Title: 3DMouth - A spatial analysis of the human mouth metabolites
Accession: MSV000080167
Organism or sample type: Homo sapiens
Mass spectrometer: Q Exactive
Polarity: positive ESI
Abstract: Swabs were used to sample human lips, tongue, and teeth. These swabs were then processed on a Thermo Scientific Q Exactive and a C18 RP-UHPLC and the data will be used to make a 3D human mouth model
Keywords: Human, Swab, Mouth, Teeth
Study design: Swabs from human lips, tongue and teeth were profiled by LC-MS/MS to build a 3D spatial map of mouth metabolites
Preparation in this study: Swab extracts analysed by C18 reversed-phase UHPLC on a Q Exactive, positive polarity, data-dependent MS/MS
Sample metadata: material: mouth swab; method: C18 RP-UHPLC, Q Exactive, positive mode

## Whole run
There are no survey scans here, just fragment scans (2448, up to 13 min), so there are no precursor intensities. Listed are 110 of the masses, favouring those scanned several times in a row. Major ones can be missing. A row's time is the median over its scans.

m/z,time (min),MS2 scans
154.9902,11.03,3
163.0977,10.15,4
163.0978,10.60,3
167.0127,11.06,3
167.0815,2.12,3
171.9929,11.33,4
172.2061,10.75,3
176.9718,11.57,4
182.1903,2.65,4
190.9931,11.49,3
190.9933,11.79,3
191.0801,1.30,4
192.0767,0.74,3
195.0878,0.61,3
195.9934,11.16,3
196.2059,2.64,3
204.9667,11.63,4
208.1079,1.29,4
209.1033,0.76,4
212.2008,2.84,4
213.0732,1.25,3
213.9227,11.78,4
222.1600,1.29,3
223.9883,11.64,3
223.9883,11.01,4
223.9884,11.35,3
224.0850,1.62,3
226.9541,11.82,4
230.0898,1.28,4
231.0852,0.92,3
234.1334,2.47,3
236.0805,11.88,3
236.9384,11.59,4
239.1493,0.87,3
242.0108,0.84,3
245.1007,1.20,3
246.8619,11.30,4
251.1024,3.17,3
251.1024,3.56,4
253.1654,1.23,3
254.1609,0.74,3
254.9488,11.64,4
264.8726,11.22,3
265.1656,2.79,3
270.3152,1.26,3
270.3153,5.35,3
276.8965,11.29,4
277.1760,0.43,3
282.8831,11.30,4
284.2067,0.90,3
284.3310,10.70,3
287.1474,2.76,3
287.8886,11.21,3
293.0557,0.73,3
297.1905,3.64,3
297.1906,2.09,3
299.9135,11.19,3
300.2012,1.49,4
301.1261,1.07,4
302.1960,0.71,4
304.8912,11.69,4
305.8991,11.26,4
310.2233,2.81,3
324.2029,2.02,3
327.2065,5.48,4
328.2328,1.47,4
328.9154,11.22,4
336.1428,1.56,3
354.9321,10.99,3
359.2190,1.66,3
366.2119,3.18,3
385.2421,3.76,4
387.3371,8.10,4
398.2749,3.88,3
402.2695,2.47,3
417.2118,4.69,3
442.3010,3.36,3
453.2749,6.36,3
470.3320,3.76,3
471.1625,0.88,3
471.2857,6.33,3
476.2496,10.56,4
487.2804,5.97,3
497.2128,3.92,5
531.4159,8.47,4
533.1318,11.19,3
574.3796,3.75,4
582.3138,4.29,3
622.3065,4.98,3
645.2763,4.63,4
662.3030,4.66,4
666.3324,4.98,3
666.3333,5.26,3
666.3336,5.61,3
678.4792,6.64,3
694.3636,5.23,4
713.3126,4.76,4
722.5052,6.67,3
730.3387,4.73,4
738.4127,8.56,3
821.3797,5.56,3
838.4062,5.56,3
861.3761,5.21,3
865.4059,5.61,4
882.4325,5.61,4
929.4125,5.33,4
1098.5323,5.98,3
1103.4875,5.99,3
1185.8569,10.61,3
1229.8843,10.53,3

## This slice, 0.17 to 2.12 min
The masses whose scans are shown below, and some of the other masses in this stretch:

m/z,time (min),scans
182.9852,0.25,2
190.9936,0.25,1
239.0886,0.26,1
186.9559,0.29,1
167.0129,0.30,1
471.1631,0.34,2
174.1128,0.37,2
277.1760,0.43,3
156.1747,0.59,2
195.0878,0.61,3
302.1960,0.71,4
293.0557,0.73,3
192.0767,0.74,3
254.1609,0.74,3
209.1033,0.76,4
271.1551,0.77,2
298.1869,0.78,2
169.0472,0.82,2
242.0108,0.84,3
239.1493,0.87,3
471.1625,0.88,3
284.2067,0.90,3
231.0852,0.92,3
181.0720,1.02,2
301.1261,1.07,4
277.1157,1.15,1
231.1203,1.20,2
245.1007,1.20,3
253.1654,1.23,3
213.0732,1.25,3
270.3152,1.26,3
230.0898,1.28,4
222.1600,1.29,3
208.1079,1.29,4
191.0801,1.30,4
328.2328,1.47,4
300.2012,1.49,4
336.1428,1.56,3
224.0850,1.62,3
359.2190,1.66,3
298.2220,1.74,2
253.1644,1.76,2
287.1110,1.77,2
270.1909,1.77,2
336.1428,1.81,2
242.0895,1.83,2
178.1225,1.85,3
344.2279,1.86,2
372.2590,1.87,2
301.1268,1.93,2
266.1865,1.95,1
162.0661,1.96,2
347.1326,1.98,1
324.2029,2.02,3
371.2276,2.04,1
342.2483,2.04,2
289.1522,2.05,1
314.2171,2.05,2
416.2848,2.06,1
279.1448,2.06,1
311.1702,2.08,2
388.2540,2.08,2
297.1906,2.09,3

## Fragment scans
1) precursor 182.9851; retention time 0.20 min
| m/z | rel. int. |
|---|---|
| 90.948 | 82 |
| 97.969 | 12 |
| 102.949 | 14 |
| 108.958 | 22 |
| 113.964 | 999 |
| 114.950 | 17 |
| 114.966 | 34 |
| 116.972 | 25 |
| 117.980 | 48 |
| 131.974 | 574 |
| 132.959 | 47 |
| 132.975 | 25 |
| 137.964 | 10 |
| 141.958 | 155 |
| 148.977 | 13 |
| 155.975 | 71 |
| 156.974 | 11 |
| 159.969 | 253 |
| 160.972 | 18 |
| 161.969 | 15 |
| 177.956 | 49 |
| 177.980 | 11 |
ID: Reads as inorganic or metal-containing ion.

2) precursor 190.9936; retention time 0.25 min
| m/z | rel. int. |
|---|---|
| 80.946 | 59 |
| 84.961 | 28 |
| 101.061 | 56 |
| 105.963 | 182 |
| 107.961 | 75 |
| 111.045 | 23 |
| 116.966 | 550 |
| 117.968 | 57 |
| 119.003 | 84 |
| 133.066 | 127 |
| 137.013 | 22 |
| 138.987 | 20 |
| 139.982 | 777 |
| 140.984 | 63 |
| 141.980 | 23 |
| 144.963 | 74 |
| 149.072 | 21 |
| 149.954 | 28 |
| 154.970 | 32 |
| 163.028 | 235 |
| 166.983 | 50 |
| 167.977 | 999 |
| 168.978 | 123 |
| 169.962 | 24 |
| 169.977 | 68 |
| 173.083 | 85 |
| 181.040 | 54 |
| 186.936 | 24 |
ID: Reads as inorganic or metal-containing ion.

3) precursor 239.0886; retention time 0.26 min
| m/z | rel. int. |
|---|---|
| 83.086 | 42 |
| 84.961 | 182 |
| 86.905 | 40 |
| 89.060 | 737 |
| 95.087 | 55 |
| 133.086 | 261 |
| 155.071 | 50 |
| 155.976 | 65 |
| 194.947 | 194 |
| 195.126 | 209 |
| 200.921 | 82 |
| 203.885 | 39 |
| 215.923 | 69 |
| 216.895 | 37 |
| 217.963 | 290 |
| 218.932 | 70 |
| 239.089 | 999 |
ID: Tentatively Lactone G (AA-DEG), O=C1CCCCC(=O)OCCOCCO1 (C10H16O5, [M+Na]+). Another ion of the same compound would help confirm this.
Peak assignments:
- m/z 239.089 C10H16NaO5+ precursor
- m/z 95.087 C7H11+
- m/z 89.060 C4H9O2+
- m/z 83.086 C6H11+

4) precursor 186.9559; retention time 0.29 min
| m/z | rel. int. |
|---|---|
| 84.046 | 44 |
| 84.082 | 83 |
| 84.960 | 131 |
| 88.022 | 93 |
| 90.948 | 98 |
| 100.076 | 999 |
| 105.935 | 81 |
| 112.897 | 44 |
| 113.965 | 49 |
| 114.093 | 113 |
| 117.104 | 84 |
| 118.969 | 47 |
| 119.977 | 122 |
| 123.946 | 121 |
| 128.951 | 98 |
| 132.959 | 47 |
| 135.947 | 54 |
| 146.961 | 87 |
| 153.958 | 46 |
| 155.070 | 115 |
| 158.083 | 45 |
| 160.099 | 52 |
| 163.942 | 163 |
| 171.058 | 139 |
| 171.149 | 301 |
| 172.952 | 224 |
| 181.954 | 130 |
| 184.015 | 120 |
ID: Reads as inorganic or metal-containing ion. A better scan would help confirm this.

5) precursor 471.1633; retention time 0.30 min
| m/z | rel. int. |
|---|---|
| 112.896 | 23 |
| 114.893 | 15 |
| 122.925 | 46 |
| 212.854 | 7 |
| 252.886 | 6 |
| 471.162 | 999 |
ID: Ion formula C20H32KO10+; adduct and structure open. Another ion of the same compound would help confirm this.

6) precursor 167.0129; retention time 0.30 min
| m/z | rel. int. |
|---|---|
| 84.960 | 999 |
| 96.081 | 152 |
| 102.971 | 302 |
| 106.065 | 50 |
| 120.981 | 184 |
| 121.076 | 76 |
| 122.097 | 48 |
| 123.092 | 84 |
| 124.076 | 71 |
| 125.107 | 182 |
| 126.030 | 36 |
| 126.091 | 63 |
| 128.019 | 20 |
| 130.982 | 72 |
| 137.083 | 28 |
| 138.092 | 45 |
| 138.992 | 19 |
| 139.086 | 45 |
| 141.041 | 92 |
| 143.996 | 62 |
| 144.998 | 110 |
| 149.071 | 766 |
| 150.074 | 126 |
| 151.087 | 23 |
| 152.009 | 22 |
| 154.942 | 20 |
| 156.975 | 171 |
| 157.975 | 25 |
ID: Reads as inorganic or metal-containing ion. A better scan would help confirm this.

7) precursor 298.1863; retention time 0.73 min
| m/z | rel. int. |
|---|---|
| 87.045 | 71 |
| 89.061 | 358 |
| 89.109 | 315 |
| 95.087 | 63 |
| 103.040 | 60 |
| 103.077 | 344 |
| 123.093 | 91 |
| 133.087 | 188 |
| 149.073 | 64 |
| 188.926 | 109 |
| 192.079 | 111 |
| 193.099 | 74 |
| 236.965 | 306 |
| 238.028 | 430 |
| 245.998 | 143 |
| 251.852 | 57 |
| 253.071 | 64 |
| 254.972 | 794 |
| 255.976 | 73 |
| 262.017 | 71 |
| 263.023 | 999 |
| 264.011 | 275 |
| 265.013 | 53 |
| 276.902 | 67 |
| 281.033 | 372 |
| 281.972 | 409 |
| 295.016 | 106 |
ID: Ion C12H28NO7+, likely [M+NH4]+ of C12H24O7; structure open. Some main peaks are unassigned, so the spectrum may be mixed.

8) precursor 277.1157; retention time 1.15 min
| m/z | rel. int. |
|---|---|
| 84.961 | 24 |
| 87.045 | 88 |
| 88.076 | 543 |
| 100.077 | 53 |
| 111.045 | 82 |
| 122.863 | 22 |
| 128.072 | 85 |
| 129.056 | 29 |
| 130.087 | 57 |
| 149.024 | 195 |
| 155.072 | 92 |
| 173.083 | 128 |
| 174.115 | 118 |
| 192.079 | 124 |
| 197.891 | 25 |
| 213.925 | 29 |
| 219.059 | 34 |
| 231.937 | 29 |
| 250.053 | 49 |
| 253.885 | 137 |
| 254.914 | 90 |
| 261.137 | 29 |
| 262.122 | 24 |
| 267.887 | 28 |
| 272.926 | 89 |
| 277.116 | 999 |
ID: Ion C12H18N2NaO4+, likely [M+Na]+ of C12H18N2O4; structure open. Class: Benzene and substituted derivatives. Another ion of the same compound would help confirm this.
Peak assignments:
- m/z 277.116 C12H18N2NaO4+ precursor
- m/z 149.024 C8H5O3+
- m/z 130.087 C6H12NO2+
- m/z 129.056 C6H9O3+
- m/z 128.072 C6H10NO2+
- m/z 111.045 C6H7O2+
- m/z 100.077 C5H10NO+
- m/z 88.076 C4H10NO+
- m/z 87.045 C4H7O2+

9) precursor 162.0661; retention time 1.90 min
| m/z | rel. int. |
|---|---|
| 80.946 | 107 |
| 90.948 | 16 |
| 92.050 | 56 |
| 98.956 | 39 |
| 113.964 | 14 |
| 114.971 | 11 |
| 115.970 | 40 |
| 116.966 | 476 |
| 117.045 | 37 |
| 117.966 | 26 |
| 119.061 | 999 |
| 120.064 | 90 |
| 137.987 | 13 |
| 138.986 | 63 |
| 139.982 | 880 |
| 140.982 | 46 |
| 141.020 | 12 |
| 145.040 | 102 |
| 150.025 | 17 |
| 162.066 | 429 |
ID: Ion C8H8N3O+, likely [M+H]+ of C8H7N3O; structure open.

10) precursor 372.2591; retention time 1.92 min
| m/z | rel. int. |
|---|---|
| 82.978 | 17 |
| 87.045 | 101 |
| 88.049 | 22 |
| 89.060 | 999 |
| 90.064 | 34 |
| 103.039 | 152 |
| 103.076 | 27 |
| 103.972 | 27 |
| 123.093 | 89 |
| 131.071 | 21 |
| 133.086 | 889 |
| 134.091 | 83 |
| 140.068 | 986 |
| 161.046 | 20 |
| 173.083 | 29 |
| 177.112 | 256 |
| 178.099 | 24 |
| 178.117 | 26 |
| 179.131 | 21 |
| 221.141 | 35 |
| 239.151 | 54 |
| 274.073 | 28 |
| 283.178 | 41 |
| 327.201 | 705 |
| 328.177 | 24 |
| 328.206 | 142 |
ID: Ion C16H38NO8+, likely [M+NH4]+ of C16H34O8; structure open. Class: Organooxygen compounds. A better scan would help confirm this.
Structure candidates for C16H34O8 [M+NH4]+, most likely first:
- CCOCCOCCOCCOCCOCCOCCOCCO (0.16)
- something else (0.84)
Peak assignments:
- m/z 327.201 C14H31O8+ (loss of C2H7N)
- m/z 283.178 C12H27O7+ (loss of C4H11NO)
- m/z 239.151 C10H23O6+
- m/z 177.112 C8H17O4+
- m/z 103.039 C4H7O3+
- m/z 89.060 C4H9O2+
- m/z 87.045 C4H7O2+

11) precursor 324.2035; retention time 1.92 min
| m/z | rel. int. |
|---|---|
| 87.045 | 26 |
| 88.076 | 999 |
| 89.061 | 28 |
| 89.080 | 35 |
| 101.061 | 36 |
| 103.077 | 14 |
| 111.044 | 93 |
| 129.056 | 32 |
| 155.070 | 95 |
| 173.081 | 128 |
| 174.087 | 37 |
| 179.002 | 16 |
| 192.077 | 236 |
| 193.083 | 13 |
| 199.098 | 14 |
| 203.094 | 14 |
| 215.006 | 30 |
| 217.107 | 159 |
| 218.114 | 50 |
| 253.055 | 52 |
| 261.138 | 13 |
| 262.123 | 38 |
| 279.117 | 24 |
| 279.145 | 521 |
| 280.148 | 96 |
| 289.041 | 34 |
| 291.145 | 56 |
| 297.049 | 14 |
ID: Best ion formula, uncertain: C14H30NO7+. A better scan would help confirm this.
Peak assignments:
- m/z 279.145 C12H23O7+ (loss of C2H7N)
- m/z 111.044 C6H7O2+

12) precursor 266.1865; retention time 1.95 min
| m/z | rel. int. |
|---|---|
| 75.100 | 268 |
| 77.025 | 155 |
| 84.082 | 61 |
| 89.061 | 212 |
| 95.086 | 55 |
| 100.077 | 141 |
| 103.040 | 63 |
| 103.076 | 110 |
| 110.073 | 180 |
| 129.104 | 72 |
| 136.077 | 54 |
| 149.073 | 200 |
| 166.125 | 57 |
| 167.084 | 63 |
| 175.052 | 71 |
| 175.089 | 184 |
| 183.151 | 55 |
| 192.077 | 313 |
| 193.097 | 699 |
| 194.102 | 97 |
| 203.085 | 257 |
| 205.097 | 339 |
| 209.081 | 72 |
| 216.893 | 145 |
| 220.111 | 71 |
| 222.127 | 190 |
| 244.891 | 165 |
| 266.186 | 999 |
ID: Ion formula C14H24N3O2+; adduct and structure open. A better scan would help confirm this.

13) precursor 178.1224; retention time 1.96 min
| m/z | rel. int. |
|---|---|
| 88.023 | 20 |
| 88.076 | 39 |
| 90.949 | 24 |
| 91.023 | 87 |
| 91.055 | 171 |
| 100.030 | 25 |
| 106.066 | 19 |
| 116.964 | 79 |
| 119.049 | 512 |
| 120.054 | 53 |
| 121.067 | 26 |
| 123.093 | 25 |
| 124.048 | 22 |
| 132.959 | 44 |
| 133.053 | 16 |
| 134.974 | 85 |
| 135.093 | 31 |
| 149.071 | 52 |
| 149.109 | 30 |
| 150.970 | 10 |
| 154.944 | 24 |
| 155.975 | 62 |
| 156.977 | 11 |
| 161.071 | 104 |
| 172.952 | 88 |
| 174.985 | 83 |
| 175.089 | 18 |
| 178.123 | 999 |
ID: Ion formula C11H16NO+; adduct and structure open.

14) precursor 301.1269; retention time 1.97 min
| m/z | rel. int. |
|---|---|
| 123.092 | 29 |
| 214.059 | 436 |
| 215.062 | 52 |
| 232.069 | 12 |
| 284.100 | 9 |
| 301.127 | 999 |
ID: [M+Na]+ of C12H22O7; a weak lead is O=C(CCCCC(=O)OCCOCCO)OCCO or something close to it. Another ion of the same compound would help confirm this.

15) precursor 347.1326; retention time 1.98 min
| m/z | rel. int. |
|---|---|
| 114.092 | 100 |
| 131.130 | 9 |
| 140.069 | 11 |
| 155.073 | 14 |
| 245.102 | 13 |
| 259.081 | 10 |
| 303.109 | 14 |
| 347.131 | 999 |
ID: Best ion formula, uncertain: C13H24NaO9+. Another ion of the same compound would help confirm this.

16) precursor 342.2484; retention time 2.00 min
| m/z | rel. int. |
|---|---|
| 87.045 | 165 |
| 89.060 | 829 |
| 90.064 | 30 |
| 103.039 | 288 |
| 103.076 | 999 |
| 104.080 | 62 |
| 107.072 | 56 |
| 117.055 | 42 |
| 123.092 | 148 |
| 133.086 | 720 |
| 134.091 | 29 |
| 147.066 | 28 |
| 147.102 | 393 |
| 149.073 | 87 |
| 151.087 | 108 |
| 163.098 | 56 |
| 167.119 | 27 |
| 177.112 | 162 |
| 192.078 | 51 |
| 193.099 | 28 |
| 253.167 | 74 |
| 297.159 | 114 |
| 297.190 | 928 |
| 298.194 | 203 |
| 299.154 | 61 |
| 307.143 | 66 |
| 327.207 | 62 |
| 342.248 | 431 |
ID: Best ion formula, uncertain: C15H36NO7+. A better scan would help confirm this.
Peak assignments:
- m/z 342.248 C15H36NO7+ precursor
- m/z 297.190 C13H29O7+ (loss of C2H7N)
- m/z 253.167 C11H25O6+ (loss of C4H11NO)
- m/z 177.112 C8H17O4+
- m/z 163.098 C7H15O4+
- m/z 147.102 C7H15O3+
- m/z 117.055 C5H9O3+
- m/z 107.072 C4H11O3+
- m/z 103.076 C5H11O2+
- m/z 103.039 C4H7O3+
- m/z 89.060 C4H9O2+
- m/z 87.045 C4H7O2+

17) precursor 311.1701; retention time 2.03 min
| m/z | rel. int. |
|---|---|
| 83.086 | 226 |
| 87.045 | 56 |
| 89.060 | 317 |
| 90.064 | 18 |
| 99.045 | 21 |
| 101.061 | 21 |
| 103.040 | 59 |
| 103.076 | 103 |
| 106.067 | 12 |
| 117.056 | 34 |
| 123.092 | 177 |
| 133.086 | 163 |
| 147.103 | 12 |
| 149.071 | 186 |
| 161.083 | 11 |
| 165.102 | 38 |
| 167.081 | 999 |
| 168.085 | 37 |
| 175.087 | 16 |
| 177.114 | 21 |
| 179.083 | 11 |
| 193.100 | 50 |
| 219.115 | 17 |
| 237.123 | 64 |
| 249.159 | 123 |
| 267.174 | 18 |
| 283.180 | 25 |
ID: Best ion formula, uncertain: C13H27O8+. Some main peaks are unassigned, so the spectrum may be mixed.

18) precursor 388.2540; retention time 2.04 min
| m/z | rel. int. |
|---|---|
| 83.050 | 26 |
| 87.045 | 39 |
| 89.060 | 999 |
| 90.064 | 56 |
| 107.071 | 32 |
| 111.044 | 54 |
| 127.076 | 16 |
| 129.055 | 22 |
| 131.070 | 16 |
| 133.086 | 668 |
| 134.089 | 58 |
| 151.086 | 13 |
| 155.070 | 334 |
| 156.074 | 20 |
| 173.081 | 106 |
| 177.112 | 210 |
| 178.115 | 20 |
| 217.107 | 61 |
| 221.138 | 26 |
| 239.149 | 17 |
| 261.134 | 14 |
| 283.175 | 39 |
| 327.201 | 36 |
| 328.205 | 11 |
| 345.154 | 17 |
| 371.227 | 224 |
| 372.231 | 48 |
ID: Tentatively Octaethylene glycol, OCCOCCOCCOCCOCCOCCOCCOCCO (C16H34O9, [M+NH4]+). Class: Organooxygen compounds.
Structure candidates for C16H34O9 [M+NH4]+, most likely first:
- Octaethylene glycol, OCCOCCOCCOCCOCCOCCOCCOCCO (0.54)
- something else (0.46)
Peak assignments:
- m/z 371.227 C16H35O9+ (loss of NH3)
- m/z 177.112 C8H17O4+
- m/z 111.044 C6H7O2+
- m/z 89.060 C4H9O2+

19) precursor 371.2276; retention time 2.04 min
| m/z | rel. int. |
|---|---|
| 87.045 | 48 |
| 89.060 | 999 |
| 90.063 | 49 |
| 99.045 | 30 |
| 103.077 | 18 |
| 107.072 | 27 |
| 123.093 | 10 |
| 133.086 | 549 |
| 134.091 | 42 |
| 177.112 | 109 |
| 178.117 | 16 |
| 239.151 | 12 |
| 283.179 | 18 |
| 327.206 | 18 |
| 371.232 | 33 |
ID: Elutes with scan 18, and together they fit one molecule, C16H34O9, as [M+NH4]+ there and [M+H]+ here. Octaethylene glycol, OCCOCCOCCOCCOCCOCCOCCOCCO; C16H34O9, [M+H]+. No standard was run. Class: Organooxygen compounds.
Structure candidates for C16H34O9 [M+H]+, most likely first:
- Octaethylene glycol, OCCOCCOCCOCCOCCOCCOCCOCCO (0.92)
- something else (0.08)
Peak assignments:
- m/z 371.232 C16H35O9+ precursor
- m/z 177.112 C8H17O4+ (*CCOCCOCCOCCO)
- m/z 89.060 C4H9O2+ (*CCOCCO)
- m/z 87.045 C4H7O2+

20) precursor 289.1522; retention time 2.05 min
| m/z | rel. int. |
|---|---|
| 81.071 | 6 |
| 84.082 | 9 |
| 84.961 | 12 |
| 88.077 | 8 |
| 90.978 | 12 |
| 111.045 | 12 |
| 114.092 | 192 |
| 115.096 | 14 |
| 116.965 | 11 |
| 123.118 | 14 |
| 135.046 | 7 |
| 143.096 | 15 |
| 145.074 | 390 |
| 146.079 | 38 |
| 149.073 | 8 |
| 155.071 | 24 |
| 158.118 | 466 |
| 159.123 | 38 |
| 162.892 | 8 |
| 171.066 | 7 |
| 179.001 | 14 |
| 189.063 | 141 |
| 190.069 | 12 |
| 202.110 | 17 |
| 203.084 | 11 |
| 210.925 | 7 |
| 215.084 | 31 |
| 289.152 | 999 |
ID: Best ion formula, uncertain: C14H22N2NaO3+. Another ion of the same compound would help confirm this.
Peak assignments:
- m/z 289.152 C14H22N2NaO3+ precursor
- m/z 189.063 C8H10N2NaO2+
- m/z 158.118 C8H16NO2+
- m/z 145.074 C7H10N2Na+
- m/z 114.092 C6H12NO+

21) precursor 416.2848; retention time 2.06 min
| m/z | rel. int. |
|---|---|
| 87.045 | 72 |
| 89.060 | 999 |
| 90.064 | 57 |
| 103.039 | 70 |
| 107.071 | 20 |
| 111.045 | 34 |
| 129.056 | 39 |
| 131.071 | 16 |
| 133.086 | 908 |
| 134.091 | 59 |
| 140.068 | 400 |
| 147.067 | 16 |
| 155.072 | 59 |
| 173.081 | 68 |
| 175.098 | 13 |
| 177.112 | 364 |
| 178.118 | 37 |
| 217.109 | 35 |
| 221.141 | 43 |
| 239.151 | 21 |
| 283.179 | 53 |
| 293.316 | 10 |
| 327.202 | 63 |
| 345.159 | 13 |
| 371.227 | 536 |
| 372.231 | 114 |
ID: Ion C18H42NO9+, likely [M+NH4]+ of C18H38O9; structure open. Class: Organooxygen compounds.
Structure candidates for C18H38O9 [M+NH4]+, most likely first:
- 3,6,9,12,15,18,21,24-octaoxahexacosan-1-ol, CCOCCOCCOCCOCCOCCOCCOCCOCCO (0.41)
- something else (0.59)
Peak assignments:
- m/z 371.227 C16H35O9+ (loss of C2H7N)
- m/z 327.202 C14H31O8+ (loss of C4H11NO)
- m/z 177.112 C8H17O4+
- m/z 103.039 C4H7O3+
- m/z 89.060 C4H9O2+
- m/z 87.045 C4H7O2+

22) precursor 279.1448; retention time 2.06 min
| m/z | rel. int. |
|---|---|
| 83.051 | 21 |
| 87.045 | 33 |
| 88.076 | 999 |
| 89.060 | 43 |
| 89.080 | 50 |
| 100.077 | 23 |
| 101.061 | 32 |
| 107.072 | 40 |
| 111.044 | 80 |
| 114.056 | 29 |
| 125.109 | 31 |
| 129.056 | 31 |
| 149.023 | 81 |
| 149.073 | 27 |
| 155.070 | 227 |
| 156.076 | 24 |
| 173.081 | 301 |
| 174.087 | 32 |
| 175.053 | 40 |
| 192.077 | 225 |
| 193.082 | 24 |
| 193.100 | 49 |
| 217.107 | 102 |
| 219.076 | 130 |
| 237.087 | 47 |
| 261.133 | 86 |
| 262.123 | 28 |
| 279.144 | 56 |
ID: Ion C13H19N4O3+, likely [M+H]+ of C13H18N4O3; structure open.
Peak assignments:
- m/z 279.144 C13H19N4O3+ precursor
- m/z 261.133 C13H17N4O2+ (loss of H2O)
- m/z 219.076 C11H11N2O3+ (loss of C2H8N2)
- m/z 217.107 C11H13N4O+ (loss of C2H6O2)
- m/z 193.100 C10H13N2O2+ (loss of C3H6N2O)
- m/z 192.077 C9H10N3O2+ (loss of C4H9NO)
- m/z 175.053 C9H7N2O2+
- m/z 149.023 C8H5O3+
- m/z 111.044 C6H7O2+
- m/z 107.072 C4H11O3+
- m/z 88.076 C4H10NO+

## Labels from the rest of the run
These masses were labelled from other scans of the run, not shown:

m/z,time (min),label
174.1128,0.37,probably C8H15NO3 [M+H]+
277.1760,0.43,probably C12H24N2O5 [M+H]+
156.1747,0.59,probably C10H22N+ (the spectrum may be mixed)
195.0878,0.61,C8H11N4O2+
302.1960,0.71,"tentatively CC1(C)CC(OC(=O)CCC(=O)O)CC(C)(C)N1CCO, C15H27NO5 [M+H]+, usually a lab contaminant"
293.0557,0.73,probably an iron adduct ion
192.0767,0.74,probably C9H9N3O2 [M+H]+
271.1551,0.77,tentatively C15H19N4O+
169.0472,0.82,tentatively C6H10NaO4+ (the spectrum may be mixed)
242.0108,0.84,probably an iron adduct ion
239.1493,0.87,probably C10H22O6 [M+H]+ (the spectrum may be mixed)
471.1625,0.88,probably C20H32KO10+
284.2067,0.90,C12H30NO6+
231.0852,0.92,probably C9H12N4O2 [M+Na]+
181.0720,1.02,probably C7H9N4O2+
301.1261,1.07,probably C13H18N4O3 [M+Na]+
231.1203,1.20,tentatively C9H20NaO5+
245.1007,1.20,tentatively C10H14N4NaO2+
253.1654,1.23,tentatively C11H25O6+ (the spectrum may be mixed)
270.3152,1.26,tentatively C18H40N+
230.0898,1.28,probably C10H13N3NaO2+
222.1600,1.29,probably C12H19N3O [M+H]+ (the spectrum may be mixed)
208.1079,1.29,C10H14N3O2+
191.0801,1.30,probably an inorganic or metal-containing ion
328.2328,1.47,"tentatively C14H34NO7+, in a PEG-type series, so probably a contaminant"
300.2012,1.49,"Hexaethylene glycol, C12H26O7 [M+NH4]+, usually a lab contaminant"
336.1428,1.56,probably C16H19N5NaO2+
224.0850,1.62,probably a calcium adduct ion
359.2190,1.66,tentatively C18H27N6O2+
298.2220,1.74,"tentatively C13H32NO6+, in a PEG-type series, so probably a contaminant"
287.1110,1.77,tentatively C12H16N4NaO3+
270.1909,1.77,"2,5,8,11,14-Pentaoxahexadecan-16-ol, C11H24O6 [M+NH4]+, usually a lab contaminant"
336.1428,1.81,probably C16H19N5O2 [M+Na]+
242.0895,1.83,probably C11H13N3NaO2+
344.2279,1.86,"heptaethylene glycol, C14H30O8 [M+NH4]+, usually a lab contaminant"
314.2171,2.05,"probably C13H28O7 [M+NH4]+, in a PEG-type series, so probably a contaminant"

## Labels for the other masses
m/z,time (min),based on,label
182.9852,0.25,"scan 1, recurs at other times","probably an inorganic or metal-containing ion (perhaps background, or a peak's tail)"
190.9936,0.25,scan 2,probably an inorganic or metal-containing ion
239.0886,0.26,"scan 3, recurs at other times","tentatively Lactone G (AA-DEG), C10H16O5 [M+Na]+, usually a lab contaminant (perhaps background, or a peak's tail)"
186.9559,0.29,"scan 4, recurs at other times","probably an inorganic or metal-containing ion (perhaps background, or a peak's tail)"
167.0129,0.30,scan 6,probably an inorganic or metal-containing ion
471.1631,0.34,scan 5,probably C20H32KO10+
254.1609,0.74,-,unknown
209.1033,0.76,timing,probably [M+NH4]+ of the molecule that gives 192.0767 (C9H9N3O2)
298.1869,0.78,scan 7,probably C12H24O7 [M+NH4]+ (the spectrum may be mixed)
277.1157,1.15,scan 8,probably C12H18N2O4 [M+Na]+
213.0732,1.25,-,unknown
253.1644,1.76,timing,"probably [M+H]+ of the molecule that gives 270.1909 (2,5,8,11,14-Pentaoxahexadecan-16-ol), usually a lab contaminant"
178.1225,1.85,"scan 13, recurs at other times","probably C11H16NO+ (perhaps background, or a peak's tail)"
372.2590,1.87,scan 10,"probably C16H34O8 [M+NH4]+, in a PEG-type series, so probably a contaminant"
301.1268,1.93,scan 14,"tentatively O=C(CCCCC(=O)OCCOCCO)OCCO or an isomer, C12H22O7 [M+Na]+, usually a lab contaminant"
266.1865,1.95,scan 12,probably C14H24N3O2+
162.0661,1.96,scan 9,probably C8H7N3O [M+H]+
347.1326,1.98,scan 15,tentatively C13H24NaO9+
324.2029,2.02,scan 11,tentatively C14H30NO7+
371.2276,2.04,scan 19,"Octaethylene glycol, C16H34O9 [M+H]+, usually a lab contaminant"
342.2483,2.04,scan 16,"tentatively C15H36NO7+, in a PEG-type series, so probably a contaminant"
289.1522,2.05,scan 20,tentatively C14H22N2NaO3+
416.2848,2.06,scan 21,"probably C18H38O9 [M+NH4]+, in a PEG-type series, so probably a contaminant"
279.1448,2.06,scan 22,probably C13H18N4O3 [M+H]+
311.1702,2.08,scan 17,tentatively C13H27O8+ (the spectrum may be mixed)
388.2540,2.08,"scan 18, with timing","probably [M+NH4]+ of the molecule that gives 371.2276 (Octaethylene glycol), usually a lab contaminant"
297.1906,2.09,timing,"probably [M+H]+ of the molecule that gives 314.2171 (C13H28O7), in a PEG-type series, so probably a contaminant"

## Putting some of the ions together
- At 0.74 min, 2 masses probably come from one molecule, C9H9N3O2: 192.0767 [M+H]+ and 209.1033 [M+NH4]+.
- At 1.77 min, 2 masses probably come from one molecule, 2,5,8,11,14-Pentaoxahexadecan-16-ol (C11H24O6), usually a lab contaminant: 270.1909 [M+NH4]+ and 253.1644 [M+H]+.
- At 2.04 min, 2 masses probably come from one molecule, Octaethylene glycol (C16H34O9), usually a lab contaminant: 371.2276 [M+H]+ and 388.2540 [M+NH4]+.
- At 2.05 min, 2 masses probably come from one molecule, C13H28O7, in a PEG-type series, so probably a contaminant: 314.2171 [M+NH4]+ and 297.1906 [M+H]+.